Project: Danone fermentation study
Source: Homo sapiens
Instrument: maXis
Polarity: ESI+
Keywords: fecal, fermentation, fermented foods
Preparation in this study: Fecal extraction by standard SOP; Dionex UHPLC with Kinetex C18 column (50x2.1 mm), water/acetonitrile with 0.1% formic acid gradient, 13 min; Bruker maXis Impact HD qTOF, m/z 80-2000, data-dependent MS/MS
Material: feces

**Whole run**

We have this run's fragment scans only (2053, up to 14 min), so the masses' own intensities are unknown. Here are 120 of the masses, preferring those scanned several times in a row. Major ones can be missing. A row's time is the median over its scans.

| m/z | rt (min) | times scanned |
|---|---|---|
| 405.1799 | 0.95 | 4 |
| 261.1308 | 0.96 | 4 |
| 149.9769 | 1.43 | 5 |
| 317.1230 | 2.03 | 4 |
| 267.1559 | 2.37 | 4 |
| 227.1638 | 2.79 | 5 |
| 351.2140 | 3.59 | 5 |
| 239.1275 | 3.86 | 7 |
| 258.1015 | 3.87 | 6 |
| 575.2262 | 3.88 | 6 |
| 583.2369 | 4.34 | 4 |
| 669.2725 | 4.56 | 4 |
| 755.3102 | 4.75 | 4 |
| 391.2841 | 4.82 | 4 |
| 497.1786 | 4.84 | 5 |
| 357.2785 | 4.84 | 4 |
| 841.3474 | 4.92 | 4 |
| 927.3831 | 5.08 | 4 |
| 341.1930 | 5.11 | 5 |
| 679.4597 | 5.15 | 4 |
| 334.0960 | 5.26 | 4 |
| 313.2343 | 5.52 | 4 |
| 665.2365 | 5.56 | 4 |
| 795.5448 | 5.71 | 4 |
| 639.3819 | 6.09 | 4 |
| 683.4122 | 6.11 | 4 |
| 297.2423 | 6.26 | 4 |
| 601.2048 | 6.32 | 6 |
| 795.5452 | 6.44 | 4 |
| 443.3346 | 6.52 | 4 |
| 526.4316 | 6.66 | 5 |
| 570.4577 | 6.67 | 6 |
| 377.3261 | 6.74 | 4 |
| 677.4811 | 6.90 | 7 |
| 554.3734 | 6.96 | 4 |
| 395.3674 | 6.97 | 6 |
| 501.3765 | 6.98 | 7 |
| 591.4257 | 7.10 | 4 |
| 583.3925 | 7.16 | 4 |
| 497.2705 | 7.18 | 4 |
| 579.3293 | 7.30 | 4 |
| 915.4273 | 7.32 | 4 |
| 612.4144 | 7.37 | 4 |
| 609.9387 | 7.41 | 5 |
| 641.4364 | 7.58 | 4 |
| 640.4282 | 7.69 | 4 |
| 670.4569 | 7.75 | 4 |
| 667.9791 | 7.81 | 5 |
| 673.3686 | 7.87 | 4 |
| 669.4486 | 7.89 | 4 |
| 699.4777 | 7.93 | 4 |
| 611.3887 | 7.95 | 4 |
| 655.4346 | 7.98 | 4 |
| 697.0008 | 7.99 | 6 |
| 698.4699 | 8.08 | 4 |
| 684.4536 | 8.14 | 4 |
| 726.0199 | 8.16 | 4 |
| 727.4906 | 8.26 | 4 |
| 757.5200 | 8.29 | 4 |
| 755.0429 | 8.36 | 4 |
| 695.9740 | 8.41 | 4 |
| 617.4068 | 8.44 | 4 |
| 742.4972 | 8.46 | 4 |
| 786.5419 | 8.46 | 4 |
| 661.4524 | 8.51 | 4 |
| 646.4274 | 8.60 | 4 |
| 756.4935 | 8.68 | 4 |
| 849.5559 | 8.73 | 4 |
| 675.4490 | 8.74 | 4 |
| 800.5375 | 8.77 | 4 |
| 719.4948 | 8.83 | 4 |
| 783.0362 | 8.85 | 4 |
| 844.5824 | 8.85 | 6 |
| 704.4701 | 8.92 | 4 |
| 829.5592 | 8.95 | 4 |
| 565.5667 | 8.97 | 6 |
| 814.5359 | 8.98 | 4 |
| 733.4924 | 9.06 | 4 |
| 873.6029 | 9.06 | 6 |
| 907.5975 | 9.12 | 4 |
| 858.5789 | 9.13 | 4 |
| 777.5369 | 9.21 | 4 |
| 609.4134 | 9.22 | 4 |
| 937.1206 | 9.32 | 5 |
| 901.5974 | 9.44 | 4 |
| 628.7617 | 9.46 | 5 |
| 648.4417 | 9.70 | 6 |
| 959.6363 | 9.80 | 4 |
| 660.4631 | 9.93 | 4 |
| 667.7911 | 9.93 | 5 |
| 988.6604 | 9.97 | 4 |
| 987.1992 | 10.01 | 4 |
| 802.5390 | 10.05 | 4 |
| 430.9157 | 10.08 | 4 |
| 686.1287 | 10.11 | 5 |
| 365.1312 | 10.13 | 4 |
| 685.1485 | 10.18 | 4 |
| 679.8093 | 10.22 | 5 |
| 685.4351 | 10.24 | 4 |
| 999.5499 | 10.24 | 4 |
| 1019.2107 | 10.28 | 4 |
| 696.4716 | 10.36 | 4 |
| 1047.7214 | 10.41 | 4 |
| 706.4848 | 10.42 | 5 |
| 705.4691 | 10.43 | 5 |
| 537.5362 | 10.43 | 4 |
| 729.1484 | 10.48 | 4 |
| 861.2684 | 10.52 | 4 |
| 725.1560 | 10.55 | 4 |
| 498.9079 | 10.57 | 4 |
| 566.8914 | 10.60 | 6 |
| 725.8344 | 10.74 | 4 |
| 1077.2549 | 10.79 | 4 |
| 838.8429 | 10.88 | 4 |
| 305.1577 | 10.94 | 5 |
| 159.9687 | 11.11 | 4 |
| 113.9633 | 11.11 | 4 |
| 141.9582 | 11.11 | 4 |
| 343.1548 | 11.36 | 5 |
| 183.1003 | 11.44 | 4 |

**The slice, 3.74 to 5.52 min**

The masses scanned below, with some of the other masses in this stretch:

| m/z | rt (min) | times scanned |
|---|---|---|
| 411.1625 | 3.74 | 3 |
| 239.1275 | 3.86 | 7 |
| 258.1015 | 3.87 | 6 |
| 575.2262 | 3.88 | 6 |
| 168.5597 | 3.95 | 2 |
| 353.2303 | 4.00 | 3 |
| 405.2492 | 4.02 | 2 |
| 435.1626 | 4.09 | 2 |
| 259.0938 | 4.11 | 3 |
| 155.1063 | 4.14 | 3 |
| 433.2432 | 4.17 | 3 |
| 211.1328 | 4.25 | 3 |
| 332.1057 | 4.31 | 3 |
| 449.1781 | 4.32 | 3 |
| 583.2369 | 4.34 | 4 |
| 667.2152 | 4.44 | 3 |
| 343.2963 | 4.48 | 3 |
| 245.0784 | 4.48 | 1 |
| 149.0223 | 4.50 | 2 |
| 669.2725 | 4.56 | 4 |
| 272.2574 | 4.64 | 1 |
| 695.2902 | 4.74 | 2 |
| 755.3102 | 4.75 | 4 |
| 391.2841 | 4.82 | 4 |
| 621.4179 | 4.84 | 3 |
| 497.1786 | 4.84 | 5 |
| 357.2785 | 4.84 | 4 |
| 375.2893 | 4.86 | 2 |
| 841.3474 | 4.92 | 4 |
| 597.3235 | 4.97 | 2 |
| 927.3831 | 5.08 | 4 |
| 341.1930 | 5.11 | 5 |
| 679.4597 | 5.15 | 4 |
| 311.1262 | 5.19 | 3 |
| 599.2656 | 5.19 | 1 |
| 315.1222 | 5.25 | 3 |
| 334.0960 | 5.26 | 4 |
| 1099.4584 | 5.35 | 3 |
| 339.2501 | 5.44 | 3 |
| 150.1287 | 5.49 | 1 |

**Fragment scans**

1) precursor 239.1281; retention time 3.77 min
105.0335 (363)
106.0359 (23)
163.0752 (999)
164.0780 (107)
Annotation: C13H19O4+; most likely C13H18O4 as [M+H]+. No structure assigned. Estimated probability 1.00. Class: Benzene and substituted derivatives.
Peak formulas, by exact mass: 105.0335: C7H5O+ | 163.0752: C10H11O2+ (C3H8O2 lost)

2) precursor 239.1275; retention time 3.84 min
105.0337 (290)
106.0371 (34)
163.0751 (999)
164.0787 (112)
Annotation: C13H19O4+; most likely C13H18O4 as [M+H]+. No structure assigned. Estimated probability 1.00. Class: Benzene and substituted derivatives.
Peak formulas, by exact mass: 105.0337: C7H5O+ | 163.0751: C10H11O2+ (C3H8O2 lost)

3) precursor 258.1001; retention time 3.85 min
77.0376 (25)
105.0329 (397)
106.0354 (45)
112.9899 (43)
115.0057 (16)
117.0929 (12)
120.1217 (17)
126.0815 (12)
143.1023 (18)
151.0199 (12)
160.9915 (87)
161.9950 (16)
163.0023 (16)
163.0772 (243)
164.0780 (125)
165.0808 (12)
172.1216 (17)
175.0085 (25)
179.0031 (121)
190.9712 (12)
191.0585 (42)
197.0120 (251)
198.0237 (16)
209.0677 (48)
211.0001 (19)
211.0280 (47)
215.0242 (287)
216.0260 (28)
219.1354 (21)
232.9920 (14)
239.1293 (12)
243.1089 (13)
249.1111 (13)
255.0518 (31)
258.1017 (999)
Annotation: Reads as calcium adduct ion (CaC10H20NO4+). Estimated probability 0.52.

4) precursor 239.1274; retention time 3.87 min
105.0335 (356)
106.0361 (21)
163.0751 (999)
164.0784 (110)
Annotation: C13H19O4+; most likely C13H18O4 as [M+H]+. No structure assigned. Estimated probability 1.00. Class: Benzene and substituted derivatives.
Peak formulas, by exact mass: 105.0335: C7H5O+ | 163.0751: C10H11O2+ (C3H8O2 lost)

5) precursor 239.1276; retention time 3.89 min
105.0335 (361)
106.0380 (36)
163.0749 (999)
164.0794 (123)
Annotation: C13H19O4+; most likely C13H18O4 as [M+H]+. No structure assigned. Estimated probability 1.00. Class: Benzene and substituted derivatives.
Peak formulas, by exact mass: 105.0335: C7H5O+ | 163.0749: C10H11O2+ (C3H8O2 lost)

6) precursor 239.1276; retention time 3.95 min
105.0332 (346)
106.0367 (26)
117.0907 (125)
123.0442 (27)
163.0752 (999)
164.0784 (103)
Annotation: C13H19O4+; most likely C13H18O4 as [M+H]+. No structure assigned. Estimated probability 1.00. Class: Benzene and substituted derivatives.
Peak formulas, by exact mass: 105.0332: C7H5O+ | 117.0907: C6H13O2+ | 163.0752: C10H11O2+ (C3H8O2 lost)

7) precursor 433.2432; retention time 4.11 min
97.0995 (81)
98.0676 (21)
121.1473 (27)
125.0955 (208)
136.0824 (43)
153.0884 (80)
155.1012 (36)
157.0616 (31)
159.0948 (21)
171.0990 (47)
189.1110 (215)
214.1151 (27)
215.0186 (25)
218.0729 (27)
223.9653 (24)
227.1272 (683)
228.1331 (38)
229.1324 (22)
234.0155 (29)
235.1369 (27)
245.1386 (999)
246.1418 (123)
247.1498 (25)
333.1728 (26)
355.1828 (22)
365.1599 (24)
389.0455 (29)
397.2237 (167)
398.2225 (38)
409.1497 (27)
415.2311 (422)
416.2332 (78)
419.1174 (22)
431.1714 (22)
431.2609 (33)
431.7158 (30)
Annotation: Tentative composition C21H37O9+.
Peak formulas, by exact mass: 125.0955: C8H13O+ | 189.1110: C9H17O4+ | 227.1272: C12H19O4+ | 245.1386: C12H21O5+ | 397.2237: C21H33O7+ (2 H2O lost) | 415.2311: C21H35O8+ (H2O lost)

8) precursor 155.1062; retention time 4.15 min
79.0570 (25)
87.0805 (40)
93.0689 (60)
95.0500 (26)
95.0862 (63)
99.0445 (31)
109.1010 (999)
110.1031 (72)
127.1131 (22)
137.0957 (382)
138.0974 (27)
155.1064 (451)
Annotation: C9H15O2+; most likely C9H14O2 as [M+H]+. No structure assigned. Estimated probability 0.98.
Peak formulas, by exact mass: 87.0805: C5H11O+ (C4H4O lost) | 93.0689: C7H9+ (C2H6O2 lost) | 95.0862: C7H11+ (C2H4O2 lost) | 109.1010: C8H13+ (CH2O2 lost) | 137.0957: C9H13O+ (H2O lost) | 155.1064: precursor
Possible structures for C9H14O2 [M+H]+ (probability): 0.43 2-nonen-4-olide, CCCCCC1C=CC(=O)O1 | 0.05 2-butan-2-yl-2,3-dihydropyran-6-one, CCC(C)C1CC=CC(=O)O1 | 0.03 2-butyl-3-methyl-2H-furan-5-one, CCCCC1OC(=O)C=C1C | 0.49 not listed

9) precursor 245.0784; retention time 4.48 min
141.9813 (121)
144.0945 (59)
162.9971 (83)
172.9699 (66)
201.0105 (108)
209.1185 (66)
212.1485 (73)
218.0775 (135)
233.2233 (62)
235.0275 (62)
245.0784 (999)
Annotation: Tentative composition C12H14NaO4+. A better scan would help confirm this.

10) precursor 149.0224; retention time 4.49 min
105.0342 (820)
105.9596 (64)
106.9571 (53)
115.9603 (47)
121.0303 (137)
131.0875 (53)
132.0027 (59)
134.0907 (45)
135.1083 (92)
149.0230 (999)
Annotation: Tentative composition C8H5O3+. A better scan would help confirm this. Estimated probability 0.85.
Peak formulas, by exact mass: 105.0342: C7H5O+ (CO2 lost) | 149.0230: precursor

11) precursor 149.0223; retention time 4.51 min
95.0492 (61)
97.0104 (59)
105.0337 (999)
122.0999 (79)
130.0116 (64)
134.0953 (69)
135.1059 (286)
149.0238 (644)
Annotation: Ion formula C8H5O3+; adduct and structure open. Estimated probability 0.90.
Peak formulas, by exact mass: 105.0337: C7H5O+ (CO2 lost) | 149.0238: precursor

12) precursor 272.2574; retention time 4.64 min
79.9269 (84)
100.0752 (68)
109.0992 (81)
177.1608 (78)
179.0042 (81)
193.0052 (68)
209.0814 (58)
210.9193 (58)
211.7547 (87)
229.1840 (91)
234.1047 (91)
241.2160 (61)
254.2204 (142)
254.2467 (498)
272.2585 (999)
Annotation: Tentative composition C16H34NO2+.

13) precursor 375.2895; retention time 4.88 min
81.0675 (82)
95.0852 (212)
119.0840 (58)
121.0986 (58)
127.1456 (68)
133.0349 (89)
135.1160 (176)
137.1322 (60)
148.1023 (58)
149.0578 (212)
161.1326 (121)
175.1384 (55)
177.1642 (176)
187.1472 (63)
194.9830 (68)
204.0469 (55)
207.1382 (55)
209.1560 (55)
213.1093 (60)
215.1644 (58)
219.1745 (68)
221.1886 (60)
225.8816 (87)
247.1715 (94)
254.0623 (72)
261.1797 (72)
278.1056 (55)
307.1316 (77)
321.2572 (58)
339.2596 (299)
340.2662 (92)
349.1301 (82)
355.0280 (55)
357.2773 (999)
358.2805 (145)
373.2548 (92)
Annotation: Ion formula C24H39O3+; adduct and structure open. Estimated probability 1.00. Class: Steroids and steroid derivatives.
Peak formulas, by exact mass: 95.0852: C7H11+ | 135.1160: C10H15+ | 137.1322: C10H17+ | 161.1326: C12H17+ | 177.1642: C13H21+ | 187.1472: C14H19+ | 207.1382: C13H19O2+ | 215.1644: C12H23O3+ | 219.1745: C15H23O+ | 221.1886: C15H25O+ | 321.2572: C24H33+ (3 H2O lost) | 357.2773: C24H37O2+ (H2O lost)

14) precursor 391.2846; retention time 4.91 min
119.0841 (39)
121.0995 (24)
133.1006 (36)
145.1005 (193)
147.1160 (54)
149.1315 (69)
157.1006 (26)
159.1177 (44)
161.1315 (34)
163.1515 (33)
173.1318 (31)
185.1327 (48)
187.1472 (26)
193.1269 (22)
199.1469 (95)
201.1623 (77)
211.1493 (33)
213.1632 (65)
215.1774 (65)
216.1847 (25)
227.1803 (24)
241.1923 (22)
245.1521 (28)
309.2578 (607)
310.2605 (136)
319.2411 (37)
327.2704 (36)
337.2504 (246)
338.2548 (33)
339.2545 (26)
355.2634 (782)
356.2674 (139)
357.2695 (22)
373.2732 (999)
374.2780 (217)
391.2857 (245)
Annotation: [M+H]+ of C24H38O4. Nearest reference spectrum 12-Ketolithocholic acid, CC(CCC(=O)O)C1CCC2C3CCC4CC(O)CCC4(C)C3CC(=O)C12C; the fit is partial, so an isomer is as likely. Class: Lipids and lipid-like molecules > Steroids and steroid derivatives.
Peak formulas, by exact mass: 145.1005: C11H13+ | 149.1315: C11H17+ | 161.1315: C12H17+ | 199.1469: C15H19+ | 213.1632: C16H21+ | 227.1803: C17H23+ | 245.1521: C16H21O2+ | 309.2578: C23H33+ | 319.2411: C24H31+ | 337.2504: C24H33O+ (3 H2O lost) | 355.2634: C24H35O2+ (2 H2O lost) | 373.2732: C24H37O3+ (H2O lost) | 391.2857: precursor

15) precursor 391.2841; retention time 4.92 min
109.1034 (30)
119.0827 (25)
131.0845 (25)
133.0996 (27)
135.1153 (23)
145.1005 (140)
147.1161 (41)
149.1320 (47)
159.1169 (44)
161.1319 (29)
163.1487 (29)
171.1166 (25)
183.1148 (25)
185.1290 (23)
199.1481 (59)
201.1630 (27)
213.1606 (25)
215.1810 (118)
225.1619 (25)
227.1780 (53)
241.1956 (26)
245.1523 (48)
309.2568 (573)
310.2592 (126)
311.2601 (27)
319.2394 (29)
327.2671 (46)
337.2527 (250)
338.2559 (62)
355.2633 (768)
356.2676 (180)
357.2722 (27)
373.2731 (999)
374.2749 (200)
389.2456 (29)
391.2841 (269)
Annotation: Level 2: 12-Ketolithocholic acid | C24H38O4 | [M+H]+ | CC(CCC(=O)O)C1CCC2C3CCC4CC(O)CCC4(C)C3CC(=O)C12C. Belongs to Lipids and lipid-like molecules > Steroids and steroid derivatives.
Peak formulas, by exact mass: 145.1005: C11H13+ | 149.1320: C11H17+ | 161.1319: C12H17+ | 163.1487: C12H19+ | 199.1481: C15H19+ | 201.1630: C15H21+ | 227.1780: C17H23+ | 245.1523: C16H21O2+ | 309.2568: C23H33+ | 327.2671: C23H35O+ (CH2O2 + H2O lost) | 337.2527: C24H33O+ (3 H2O lost) | 355.2633: C24H35O2+ (2 H2O lost) | 373.2731: C24H37O3+ (H2O lost) | 391.2841: precursor

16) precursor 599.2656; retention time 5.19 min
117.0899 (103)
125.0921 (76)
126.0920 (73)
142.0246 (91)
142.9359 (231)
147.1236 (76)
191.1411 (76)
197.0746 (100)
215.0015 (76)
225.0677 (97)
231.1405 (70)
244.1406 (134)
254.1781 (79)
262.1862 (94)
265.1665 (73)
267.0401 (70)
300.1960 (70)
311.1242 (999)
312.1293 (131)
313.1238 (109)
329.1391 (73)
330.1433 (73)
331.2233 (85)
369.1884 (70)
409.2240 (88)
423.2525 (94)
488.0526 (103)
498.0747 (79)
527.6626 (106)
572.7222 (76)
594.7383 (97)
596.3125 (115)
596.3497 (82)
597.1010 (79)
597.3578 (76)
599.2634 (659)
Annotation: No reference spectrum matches. No formula scored well. Small ions: 147.1236 C5H15N4O+, 126.0920 C7H12NO+.

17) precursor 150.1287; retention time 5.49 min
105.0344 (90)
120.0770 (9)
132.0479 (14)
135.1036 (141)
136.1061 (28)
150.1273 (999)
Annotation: Ion formula C10H16N+; adduct and structure open. Estimated probability 0.99.
Peak formulas, by exact mass: 135.1036: C9H13N+• | 150.1273: precursor

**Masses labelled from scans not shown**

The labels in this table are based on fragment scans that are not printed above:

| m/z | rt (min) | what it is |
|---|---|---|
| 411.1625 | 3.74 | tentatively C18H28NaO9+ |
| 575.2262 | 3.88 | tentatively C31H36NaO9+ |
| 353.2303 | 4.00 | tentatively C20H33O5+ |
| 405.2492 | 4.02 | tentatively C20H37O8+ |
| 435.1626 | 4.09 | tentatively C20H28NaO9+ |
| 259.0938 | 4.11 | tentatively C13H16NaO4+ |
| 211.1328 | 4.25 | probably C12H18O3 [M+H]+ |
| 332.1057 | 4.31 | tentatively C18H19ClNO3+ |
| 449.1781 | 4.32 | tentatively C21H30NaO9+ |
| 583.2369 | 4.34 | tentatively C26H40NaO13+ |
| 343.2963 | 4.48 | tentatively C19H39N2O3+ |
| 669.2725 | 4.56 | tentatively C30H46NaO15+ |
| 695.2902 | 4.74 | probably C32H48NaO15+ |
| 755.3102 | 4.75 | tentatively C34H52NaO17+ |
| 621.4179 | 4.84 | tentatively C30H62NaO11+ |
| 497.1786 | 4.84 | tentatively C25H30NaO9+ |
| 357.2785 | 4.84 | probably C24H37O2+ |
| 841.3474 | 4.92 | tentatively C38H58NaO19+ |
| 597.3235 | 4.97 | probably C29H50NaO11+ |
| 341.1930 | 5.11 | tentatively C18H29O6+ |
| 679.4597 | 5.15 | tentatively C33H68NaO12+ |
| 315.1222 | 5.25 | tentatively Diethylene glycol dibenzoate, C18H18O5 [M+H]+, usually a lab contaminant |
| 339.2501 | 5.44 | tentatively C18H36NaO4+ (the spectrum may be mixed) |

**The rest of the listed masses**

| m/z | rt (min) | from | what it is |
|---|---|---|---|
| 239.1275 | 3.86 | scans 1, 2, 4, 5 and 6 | probably C13H18O4 [M+H]+ |
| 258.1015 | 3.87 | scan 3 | probably a calcium adduct ion |
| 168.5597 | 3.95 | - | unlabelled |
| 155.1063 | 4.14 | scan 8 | probably C9H14O2 [M+H]+ |
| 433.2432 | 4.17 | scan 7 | tentatively C21H37O9+ |
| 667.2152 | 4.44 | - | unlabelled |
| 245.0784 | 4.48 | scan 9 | tentatively C12H14NaO4+ |
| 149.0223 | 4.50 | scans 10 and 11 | tentatively C8H5O3+ |
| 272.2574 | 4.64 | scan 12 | tentatively C16H34NO2+ |
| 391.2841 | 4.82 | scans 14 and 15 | putatively 12-Ketolithocholic acid, C24H38O4 [M+H]+ |
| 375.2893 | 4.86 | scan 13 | C24H39O3+ |
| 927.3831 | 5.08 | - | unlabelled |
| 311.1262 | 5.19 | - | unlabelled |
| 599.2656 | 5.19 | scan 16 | unlabelled |
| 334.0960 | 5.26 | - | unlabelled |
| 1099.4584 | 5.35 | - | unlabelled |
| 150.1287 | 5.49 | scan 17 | C10H16N+ |